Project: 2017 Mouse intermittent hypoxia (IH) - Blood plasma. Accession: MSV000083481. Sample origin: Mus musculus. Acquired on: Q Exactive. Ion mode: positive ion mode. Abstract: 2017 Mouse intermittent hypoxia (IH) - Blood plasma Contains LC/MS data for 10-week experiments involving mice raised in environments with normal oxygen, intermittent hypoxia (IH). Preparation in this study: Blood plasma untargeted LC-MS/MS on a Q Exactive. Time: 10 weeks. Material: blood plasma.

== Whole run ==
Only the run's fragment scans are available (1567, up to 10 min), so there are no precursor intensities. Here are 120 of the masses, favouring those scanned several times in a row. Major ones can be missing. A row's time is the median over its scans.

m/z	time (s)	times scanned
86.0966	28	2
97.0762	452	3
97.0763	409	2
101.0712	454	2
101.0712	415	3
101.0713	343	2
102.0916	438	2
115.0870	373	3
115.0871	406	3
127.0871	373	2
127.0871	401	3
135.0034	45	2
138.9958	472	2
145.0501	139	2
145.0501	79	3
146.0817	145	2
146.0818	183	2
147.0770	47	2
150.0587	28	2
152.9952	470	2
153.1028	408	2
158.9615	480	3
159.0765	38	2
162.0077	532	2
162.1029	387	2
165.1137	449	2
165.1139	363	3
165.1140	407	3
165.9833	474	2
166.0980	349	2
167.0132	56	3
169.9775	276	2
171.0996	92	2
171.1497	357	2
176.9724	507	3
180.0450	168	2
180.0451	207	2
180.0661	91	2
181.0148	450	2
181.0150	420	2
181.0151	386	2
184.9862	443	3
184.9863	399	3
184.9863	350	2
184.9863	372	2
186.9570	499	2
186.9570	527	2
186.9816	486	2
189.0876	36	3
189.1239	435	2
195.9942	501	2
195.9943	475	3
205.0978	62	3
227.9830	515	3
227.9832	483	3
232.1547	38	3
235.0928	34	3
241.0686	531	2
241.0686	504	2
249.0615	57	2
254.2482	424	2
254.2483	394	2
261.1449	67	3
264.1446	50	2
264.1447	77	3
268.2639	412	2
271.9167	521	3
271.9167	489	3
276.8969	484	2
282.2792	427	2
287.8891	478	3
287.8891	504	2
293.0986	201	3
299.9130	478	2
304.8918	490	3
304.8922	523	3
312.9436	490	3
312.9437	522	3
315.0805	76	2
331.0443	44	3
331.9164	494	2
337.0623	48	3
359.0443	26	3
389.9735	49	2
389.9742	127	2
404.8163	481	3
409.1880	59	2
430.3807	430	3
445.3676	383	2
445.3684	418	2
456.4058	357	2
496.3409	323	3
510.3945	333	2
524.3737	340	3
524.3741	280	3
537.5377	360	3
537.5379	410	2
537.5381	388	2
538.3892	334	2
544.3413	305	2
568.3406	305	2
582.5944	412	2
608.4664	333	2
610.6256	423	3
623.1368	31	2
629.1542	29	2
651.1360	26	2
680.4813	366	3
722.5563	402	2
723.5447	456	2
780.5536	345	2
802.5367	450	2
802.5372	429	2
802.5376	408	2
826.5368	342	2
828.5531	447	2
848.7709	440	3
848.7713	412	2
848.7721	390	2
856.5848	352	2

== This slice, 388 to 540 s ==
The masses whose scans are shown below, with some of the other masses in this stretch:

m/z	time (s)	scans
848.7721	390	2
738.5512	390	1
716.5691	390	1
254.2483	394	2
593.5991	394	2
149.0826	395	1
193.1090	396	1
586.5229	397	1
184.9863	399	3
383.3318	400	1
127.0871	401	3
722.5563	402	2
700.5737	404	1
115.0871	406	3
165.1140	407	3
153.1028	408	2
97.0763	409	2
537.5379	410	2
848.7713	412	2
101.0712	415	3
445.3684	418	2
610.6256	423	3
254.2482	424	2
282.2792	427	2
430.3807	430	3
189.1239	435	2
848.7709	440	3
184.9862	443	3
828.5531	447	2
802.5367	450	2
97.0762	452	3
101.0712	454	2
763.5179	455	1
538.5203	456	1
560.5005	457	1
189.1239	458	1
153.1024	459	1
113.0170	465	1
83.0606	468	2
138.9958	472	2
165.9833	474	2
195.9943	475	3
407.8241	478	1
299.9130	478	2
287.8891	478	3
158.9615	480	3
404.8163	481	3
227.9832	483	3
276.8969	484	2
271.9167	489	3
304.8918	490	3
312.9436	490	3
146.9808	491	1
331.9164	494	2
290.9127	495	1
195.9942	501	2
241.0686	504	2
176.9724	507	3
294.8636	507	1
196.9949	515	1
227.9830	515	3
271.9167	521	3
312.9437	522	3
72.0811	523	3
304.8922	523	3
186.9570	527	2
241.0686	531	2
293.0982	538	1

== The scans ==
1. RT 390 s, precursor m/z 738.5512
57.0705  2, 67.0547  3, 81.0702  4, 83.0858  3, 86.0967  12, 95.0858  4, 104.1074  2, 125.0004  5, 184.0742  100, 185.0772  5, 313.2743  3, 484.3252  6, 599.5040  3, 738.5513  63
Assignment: By mass alone: 86.0967 C5H12N+. Tentative formulas, best first: C40H77NNaO9+, score 0.14. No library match.

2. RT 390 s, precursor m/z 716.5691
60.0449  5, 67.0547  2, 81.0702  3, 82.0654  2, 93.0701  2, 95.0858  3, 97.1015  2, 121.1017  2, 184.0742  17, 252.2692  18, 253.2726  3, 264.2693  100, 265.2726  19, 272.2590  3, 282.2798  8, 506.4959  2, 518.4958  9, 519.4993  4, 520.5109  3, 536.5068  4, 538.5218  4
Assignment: Likely the lipid HexCer 34:1;O3 (C40H77NO9, [M+H]+). Confidence 0.73.
Annotated peaks: m/z 60.0449 C2H6NO+ | m/z 252.2692 C17H34N+ | m/z 264.2693 C18H34N+ | m/z 282.2798 C18H36NO+ | m/z 518.4958 C34H64NO2+

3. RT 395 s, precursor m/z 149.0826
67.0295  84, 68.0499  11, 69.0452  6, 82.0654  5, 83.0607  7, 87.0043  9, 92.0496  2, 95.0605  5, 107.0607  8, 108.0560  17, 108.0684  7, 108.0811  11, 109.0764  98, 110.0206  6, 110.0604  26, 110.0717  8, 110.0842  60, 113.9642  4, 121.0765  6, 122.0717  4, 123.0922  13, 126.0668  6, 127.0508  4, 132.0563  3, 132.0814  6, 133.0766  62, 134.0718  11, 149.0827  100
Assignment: By mass alone: 132.0814 C9H10N+, 121.0765 C7H9N2+, 110.0604 C6H8NO+, 108.0811 C7H10N+, 108.0560 C5H6N3+, 107.0607 C6H7N2+, 69.0452 C3H5N2+, 68.0499 C4H6N+, 67.0295 C3H3N2+. No formula scored well. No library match.

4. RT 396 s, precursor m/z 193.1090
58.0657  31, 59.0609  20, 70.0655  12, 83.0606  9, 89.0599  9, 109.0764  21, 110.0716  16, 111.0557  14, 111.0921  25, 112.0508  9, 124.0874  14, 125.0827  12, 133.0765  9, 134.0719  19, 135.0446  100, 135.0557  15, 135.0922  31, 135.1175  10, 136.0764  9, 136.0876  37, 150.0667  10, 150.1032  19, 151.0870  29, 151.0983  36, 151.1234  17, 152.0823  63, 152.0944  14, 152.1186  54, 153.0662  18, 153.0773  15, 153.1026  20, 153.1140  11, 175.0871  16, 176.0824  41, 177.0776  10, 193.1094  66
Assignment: Mass differences fit NH3 to 176.0824, C2H2O to 151.0983, HNCO to 150.1032. By mass alone: 153.1140 C7H13N4+, 152.0823 C7H10N3O+, 151.0983 C7H11N4+, 151.0870 C8H11N2O+, 136.0764 C8H10NO+, 135.1175 C10H15+, 135.0922 C8H11N2+, 133.0765 C8H9N2+, 124.0874 C6H10N3+, 112.0508 C4H6N3O+, 111.0921 C6H11N2+, 111.0557 C5H7N2O+, 110.0716 C5H8N3+, 109.0764 C6H9N2+, 89.0599 C4H9O2+, 83.0606 C4H7N2+, 70.0655 C4H8N+, 59.0609 C2H7N2+, 58.0657 C3H8N+. No formula scored well. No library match.

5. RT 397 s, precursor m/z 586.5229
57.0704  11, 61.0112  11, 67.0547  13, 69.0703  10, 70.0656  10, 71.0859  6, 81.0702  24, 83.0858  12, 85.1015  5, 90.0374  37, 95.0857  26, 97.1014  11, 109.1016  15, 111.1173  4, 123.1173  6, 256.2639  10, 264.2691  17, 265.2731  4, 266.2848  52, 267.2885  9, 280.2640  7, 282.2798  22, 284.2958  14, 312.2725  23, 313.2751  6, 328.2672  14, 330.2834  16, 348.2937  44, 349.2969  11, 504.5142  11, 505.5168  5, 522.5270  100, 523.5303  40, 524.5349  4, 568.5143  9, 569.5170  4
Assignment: Tentative formulas, best first: C35H72NO3S+, score 0.55. If right, neutral C35H71NO3S, [M+H]+. If C35H72NO3S+: assigned product ions: 568.5143 C35H70NO2S+, 522.5270 C34H68NO2+, 504.5142 C34H66NO+, 348.2937 C19H42NO2S+, 330.2834 C19H40NOS+, 328.2672 C19H38NOS+, 312.2725 C19H38NS+, 284.2958 C18H38NO+, 282.2798 C18H36NO+, 280.2640 C18H34NO+, 266.2848 C18H36N+, 264.2691 C18H34N+, 256.2639 C16H34NO+, 123.1173 C9H15+, 111.1173 C8H15+, 109.1016 C8H13+, 97.1014 C7H13+, 95.0857 C7H11+, 90.0374 C3H8NS+, 85.1015 C6H13+, 83.0858 C6H11+, 81.0702 C6H9+, 71.0859 C5H11+, 70.0656 C4H8N+, 69.0703 C5H9+, 67.0547 C5H7+, 61.0112 C2H5S+, 57.0704 C4H9+. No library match.

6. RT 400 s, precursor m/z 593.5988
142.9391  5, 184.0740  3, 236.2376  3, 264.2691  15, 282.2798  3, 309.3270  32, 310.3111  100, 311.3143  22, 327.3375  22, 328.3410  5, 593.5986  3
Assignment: [M+H]+ of C38H76N2O2; probably CCCCCCCCCCCCCCCCCC(=O)NCCNC(=O)CCCCCCCCCCCCCCCCC or a near isomer. Confidence 0.74. Class: Fatty Acyls.
Annotated peaks: m/z 264.2691 C18H34N+ | m/z 309.3270 C20H41N2+ | m/z 310.3111 C20H40NO+ | m/z 327.3375 C20H43N2O+ | m/z 593.5986 C38H77N2O2+ precursor

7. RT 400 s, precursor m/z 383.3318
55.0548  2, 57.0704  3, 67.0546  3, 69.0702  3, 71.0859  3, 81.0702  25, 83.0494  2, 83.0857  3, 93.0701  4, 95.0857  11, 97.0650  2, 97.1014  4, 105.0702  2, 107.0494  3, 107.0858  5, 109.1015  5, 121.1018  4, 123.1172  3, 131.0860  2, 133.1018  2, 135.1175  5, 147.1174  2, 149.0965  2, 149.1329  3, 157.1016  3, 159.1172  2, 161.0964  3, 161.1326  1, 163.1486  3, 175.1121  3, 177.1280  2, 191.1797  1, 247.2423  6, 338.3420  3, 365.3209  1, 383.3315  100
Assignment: Tentatively 3,5-cholestadien-7-one, CC(C)CCCC(C)C1CCC2C3C(=O)C=C4C=CCCC4(C)C3CCC12C or a related isomer (C27H42O, [M+H]+). Confidence 0.51. Class: Steroids and steroid derivatives.
Ranked candidates for C27H42O [M+H]+: 3,5-cholestadien-7-one, CC(C)CCCC(C)C1CCC2C3C(=O)C=C4C=CCCC4(C)C3CCC12C 0.41 | CC(C)CCCC(C)C1CCC2C3=CC=C4CC(=O)CCC4(C)C3CCC21C 0.20 | CC(C)CCCC(C)C1CCC2C3=CC(=O)C4CC=CCC4(C)C3CCC21C 0.06 | not listed 0.33
Annotated peaks: m/z 55.0548 C4H7+ | m/z 57.0704 C4H9+ | m/z 67.0546 C5H7+ | m/z 69.0702 C5H9+ | m/z 71.0859 C5H11+ | m/z 81.0702 C6H9+ | m/z 83.0494 C5H7O+ | m/z 83.0857 C6H11+ | m/z 93.0701 C7H9+ | m/z 95.0857 C7H11+ | m/z 97.0650 C6H9O+ | m/z 97.1014 C7H13+ | m/z 105.0702 C8H9+ | m/z 107.0494 C7H7O+ | m/z 107.0858 C8H11+ | m/z 109.1015 C8H13+ | m/z 121.1018 C9H13+ | m/z 123.1172 C9H15+ | m/z 131.0860 C10H11+ | m/z 133.1018 C10H13+ | m/z 135.1175 C10H15+ | m/z 147.1174 C11H15+ | m/z 149.0965 C10H13O+ | m/z 149.1329 C11H17+ | m/z 157.1016 C12H13+ | m/z 159.1172 C12H15+ | m/z 161.0964 C11H13O+ | m/z 161.1326 C12H17+ | m/z 163.1486 C12H19+ | m/z 175.1121 C12H15O+ | m/z 177.1280 C12H17O+ | m/z 191.1797 C14H23+ | m/z 247.2423 C18H31+ | m/z 365.3209 C27H41+ loss of H2O | m/z 383.3315 C27H43O+ precursor

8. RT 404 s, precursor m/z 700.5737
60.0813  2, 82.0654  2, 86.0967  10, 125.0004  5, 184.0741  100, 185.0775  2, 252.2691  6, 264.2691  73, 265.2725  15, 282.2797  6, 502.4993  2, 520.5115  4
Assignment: The fragments point to hexosylceramide: HexCer 18:1;O2/16:0, C40H77NO8, [M+H]+.
Annotated peaks: m/z 252.2691 C17H34N+ | m/z 264.2691 C18H34N+ | m/z 282.2797 C18H36NO+

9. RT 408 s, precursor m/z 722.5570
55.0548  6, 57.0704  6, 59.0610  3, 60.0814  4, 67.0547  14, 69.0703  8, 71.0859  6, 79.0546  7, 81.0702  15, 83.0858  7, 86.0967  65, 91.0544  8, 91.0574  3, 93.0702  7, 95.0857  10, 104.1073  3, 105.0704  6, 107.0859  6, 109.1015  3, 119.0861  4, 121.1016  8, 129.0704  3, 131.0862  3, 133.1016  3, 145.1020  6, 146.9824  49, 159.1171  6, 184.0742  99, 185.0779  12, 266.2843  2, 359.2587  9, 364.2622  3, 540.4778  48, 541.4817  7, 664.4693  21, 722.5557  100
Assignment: Elutes with scan 8, and the two masses fit one molecule, C40H77NO8, as [M+H]+ there and [M+Na]+ here. From this scan alone: By mass alone: 159.1171 C12H15+, 145.1020 C11H13+, 121.1016 C9H13+, 107.0859 C8H11+, 105.0704 C8H9+, 95.0857 C7H11+, 93.0702 C7H9+, 91.0544 C7H7+, 86.0967 C5H12N+, 83.0858 C6H11+, 81.0702 C6H9+, 79.0546 C6H7+, 71.0859 C5H11+, 69.0703 C5H9+, 67.0547 C5H7+, 57.0704 C4H9+, 55.0548 C4H7+. No formula scored well. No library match.

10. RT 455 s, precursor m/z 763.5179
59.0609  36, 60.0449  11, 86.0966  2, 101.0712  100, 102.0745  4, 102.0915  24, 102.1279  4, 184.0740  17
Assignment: By mass alone: 101.0712 C4H9N2O+, 60.0449 C2H6NO+, 59.0609 C2H7N2+. No formula scored well. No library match.

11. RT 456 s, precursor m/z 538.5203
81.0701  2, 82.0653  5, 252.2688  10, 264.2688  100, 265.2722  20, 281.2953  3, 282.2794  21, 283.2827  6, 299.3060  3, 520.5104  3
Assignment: Cer 18:1;O2/16:0, C34H67NO3, [M+H]+; ceramide by its class-specific fragments.
Annotated peaks: m/z 82.0653 C5H8N+ | m/z 252.2688 C17H34N+ | m/z 264.2688 C18H34N+ | m/z 282.2794 C18H36NO+

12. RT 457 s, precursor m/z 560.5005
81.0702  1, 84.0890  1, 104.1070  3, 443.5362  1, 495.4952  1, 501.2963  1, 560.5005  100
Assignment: Elutes with scan 11, and the two masses fit one molecule, C34H67NO3, as [M+H]+ there and [M+Na]+ here. Likely the lipid Cer 34:1;O2 (C34H67NO3, [M+Na]+). Another ion of the same compound would help confirm this. Confidence 0.73.
Annotated peaks: m/z 81.0702 C6H9+ | m/z 104.1070 C5H14NO+ | m/z 560.5005 C34H67NNaO3+ precursor

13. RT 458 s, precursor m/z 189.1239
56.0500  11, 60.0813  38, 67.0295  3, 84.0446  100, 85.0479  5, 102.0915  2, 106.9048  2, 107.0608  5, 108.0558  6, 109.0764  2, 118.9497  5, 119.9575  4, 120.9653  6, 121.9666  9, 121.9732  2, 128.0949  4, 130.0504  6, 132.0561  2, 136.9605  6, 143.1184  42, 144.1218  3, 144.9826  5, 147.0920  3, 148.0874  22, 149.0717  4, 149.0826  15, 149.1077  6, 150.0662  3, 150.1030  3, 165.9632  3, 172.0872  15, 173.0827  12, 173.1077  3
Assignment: Mass differences fit CH2O2 to 143.1184, C5H7NO3 to 60.0813. Tentative formulas, best first: C8H17N2O3+, score 0.61. If right, neutral C8H16N2O3, [M+H]+. If C8H17N2O3+: peaks explained: 143.1184 C7H15N2O+, 130.0504 C5H8NO3+, 107.0608 C6H7N2+, 84.0446 C4H6NO+, 60.0813 C3H10N+, 56.0500 C3H6N+. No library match.

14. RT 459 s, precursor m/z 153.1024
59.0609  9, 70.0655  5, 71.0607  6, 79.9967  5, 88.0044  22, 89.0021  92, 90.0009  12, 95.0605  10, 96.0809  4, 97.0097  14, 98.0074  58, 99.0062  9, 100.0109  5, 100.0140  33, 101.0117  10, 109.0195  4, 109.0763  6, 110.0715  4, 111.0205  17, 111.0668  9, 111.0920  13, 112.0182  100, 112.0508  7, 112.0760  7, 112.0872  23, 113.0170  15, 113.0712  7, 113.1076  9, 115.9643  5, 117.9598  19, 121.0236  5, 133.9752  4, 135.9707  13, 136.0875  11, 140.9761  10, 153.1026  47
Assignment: Tentative composition C8H13N2O+. This scan alone may not settle the call. Much of the strong signal is not assigned to this ion.

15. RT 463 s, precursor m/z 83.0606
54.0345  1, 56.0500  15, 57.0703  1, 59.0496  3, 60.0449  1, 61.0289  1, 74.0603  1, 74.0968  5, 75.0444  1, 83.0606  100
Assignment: [M+H]+ of C4H6N2; best candidate, uncertain: Fomepizole, Cc1cn[nH]c1. Confidence 0.62. Class: Azoles.
Ranked candidates for C4H6N2 [M+H]+: Fomepizole, Cc1cn[nH]c1 0.62 | 4-methylimidazole, Cc1cnc[nH]1 0.06 | not listed 0.32
Annotated peaks: m/z 56.0500 C3H6N+ loss of HCN | m/z 83.0606 C4H7N2+ precursor

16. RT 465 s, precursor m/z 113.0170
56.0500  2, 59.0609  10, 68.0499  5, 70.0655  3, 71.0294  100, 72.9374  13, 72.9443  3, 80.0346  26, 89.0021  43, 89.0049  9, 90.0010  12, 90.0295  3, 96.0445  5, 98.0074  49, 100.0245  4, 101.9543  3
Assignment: No formula scored well. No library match.

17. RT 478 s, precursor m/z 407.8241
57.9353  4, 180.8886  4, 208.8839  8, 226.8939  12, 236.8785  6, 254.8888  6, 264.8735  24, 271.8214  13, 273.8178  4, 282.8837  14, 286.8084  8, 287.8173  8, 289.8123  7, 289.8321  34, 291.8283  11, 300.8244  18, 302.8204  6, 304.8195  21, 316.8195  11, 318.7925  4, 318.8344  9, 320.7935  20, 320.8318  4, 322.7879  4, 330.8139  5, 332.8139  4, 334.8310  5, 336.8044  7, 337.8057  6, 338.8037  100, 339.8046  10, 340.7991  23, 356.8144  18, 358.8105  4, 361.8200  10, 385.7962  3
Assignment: Likely inorganic or metal-containing ion. Confidence 0.80.

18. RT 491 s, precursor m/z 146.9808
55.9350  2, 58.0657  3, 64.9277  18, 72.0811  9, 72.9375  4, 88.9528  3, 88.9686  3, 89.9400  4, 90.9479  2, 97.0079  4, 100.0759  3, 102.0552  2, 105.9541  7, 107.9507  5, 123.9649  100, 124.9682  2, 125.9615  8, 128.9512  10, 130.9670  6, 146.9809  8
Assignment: Likely inorganic or metal-containing ion. Confidence 0.80.

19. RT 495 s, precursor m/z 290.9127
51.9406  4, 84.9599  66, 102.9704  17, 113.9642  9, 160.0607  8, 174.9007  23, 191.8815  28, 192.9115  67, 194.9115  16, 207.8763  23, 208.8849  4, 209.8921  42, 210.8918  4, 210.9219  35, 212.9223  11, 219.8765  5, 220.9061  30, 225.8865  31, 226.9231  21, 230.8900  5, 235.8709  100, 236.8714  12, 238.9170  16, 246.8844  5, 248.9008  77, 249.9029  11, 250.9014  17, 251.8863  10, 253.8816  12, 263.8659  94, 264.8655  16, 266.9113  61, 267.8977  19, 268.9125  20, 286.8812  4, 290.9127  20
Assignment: Likely inorganic or metal-containing ion. Confidence 0.80.

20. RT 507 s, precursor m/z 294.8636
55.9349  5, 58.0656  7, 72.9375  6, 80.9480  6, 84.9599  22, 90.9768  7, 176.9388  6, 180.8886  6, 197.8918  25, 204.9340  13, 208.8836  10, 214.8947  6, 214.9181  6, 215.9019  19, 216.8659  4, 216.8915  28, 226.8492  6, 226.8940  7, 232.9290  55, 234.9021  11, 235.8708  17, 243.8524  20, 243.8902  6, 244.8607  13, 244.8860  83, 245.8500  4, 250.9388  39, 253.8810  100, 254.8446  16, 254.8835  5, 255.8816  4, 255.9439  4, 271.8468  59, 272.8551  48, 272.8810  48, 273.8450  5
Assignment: Likely inorganic or metal-containing ion. Confidence 0.80.

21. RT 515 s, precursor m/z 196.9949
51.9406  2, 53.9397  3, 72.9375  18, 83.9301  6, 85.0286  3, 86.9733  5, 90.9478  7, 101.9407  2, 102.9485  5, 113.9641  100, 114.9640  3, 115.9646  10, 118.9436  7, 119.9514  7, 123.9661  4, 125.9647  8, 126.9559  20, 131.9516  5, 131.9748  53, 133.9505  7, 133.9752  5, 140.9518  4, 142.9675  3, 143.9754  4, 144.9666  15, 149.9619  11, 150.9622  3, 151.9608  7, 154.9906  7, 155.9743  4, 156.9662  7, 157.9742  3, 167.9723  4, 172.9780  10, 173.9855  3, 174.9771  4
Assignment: Likely inorganic or metal-containing ion. Confidence 0.80.

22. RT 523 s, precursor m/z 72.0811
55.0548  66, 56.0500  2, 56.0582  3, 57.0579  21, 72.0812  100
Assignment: Composition C4H10N+; not identified further. Confidence 1.00.
Annotated peaks: m/z 55.0548 C4H7+ loss of NH3 | m/z 72.0812 C4H10N+ precursor

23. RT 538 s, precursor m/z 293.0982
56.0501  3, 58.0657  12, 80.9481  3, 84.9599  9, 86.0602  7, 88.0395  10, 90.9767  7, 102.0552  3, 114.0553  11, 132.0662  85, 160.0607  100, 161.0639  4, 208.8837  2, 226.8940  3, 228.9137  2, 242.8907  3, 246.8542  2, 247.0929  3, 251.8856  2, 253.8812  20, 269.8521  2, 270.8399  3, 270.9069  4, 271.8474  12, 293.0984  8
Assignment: Likely EDTA, O=C(O)CN(CCN(CC(=O)O)CC(=O)O)CC(=O)O (C10H16N2O8, [M+H]+). Confidence 0.88. Class: Carboxylic acids and derivatives.
Ranked candidates for C10H16N2O8 [M+H]+: EDTA, O=C(O)CN(CCN(CC(=O)O)CC(=O)O)CC(=O)O 0.88 | not listed 0.12
Annotated peaks: m/z 58.0657 C3H8N+ | m/z 86.0602 C4H8NO+ | m/z 88.0395 C3H6NO2+ | m/z 114.0553 C5H8NO2+ | m/z 132.0662 C5H10NO3+ | m/z 160.0607 C6H10NO4+ | m/z 293.0984 C10H17N2O8+ precursor

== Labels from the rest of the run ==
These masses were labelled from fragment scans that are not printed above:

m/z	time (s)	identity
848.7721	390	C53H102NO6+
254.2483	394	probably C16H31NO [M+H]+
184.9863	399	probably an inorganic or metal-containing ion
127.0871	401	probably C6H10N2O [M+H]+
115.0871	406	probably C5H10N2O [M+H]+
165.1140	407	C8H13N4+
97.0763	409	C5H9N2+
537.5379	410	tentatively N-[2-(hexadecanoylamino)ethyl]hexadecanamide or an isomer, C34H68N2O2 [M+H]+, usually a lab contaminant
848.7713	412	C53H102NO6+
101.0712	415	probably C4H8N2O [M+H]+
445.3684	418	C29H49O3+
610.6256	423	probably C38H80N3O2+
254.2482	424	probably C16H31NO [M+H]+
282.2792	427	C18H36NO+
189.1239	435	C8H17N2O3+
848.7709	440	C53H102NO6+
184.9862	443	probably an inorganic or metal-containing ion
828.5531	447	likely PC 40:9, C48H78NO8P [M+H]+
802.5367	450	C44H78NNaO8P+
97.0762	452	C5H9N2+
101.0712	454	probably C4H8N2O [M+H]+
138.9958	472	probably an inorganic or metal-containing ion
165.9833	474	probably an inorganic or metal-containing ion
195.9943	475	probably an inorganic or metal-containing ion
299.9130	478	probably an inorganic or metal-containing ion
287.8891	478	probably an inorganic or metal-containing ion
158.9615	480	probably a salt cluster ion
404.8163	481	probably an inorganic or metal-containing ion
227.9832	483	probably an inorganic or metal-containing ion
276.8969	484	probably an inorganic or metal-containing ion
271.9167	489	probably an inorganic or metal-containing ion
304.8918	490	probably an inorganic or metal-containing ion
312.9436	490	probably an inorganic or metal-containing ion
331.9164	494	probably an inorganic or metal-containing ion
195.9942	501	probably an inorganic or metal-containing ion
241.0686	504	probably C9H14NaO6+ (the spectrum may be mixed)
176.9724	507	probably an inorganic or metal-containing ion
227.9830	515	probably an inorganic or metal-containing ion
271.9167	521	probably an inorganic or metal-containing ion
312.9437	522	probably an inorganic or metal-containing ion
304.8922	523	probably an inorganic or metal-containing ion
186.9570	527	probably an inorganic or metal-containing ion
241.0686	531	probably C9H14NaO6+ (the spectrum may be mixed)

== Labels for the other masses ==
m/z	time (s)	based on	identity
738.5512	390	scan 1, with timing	probably [M+Na]+ of the molecule that gives 716.5691 (likely HexCer 34:1;O3)
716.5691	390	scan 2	likely HexCer 34:1;O3, C40H77NO9 [M+H]+
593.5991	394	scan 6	likely CCCCCCCCCCCCCCCCCC(=O)NCCNC(=O)CCCCCCCCCCCCCCCCC or an isomer, C38H76N2O2 [M+H]+, usually a lab contaminant
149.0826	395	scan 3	unknown
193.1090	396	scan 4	unknown
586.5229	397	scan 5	unknown
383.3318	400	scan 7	tentatively 3,5-cholestadien-7-one or an isomer, C27H42O [M+H]+
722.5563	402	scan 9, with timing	probably [M+Na]+ of the molecule that gives 700.5737 (HexCer 18:1;O2/16:0)
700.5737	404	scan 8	HexCer 18:1;O2/16:0, C40H77NO8 [M+H]+
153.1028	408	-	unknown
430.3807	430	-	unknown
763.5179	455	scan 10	unknown
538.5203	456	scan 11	Cer 18:1;O2/16:0, C34H67NO3 [M+H]+
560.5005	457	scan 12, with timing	probably [M+Na]+ of the molecule that gives 538.5203 (Cer 18:1;O2/16:0)
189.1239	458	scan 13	unknown
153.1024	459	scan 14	tentatively C8H13N2O+ (the spectrum may be mixed)
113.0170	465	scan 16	unknown
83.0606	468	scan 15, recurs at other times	tentatively Fomepizole, C4H6N2 [M+H]+ (perhaps background, or a peak's tail)
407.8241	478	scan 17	probably an inorganic or metal-containing ion
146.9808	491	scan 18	probably an inorganic or metal-containing ion
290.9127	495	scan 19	probably an inorganic or metal-containing ion
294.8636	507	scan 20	probably an inorganic or metal-containing ion
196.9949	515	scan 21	probably an inorganic or metal-containing ion
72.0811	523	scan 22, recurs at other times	C4H10N+ (perhaps background, or a peak's tail)
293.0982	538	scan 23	likely EDTA, C10H16N2O8 [M+H]+, usually a lab contaminant

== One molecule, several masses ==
- At 390 s, 2 masses probably come from one molecule, likely HexCer 34:1;O3 (C40H77NO9): 716.5691 [M+H]+ and 738.5512 [M+Na]+.
- At 404 s, 2 masses probably come from one molecule, HexCer 18:1;O2/16:0 (C40H77NO8): 700.5737 [M+H]+ and 722.5563 [M+Na]+.
- At 456 s, 2 masses probably come from one molecule, Cer 18:1;O2/16:0 (C34H67NO3): 538.5203 [M+H]+ and 560.5005 [M+Na]+.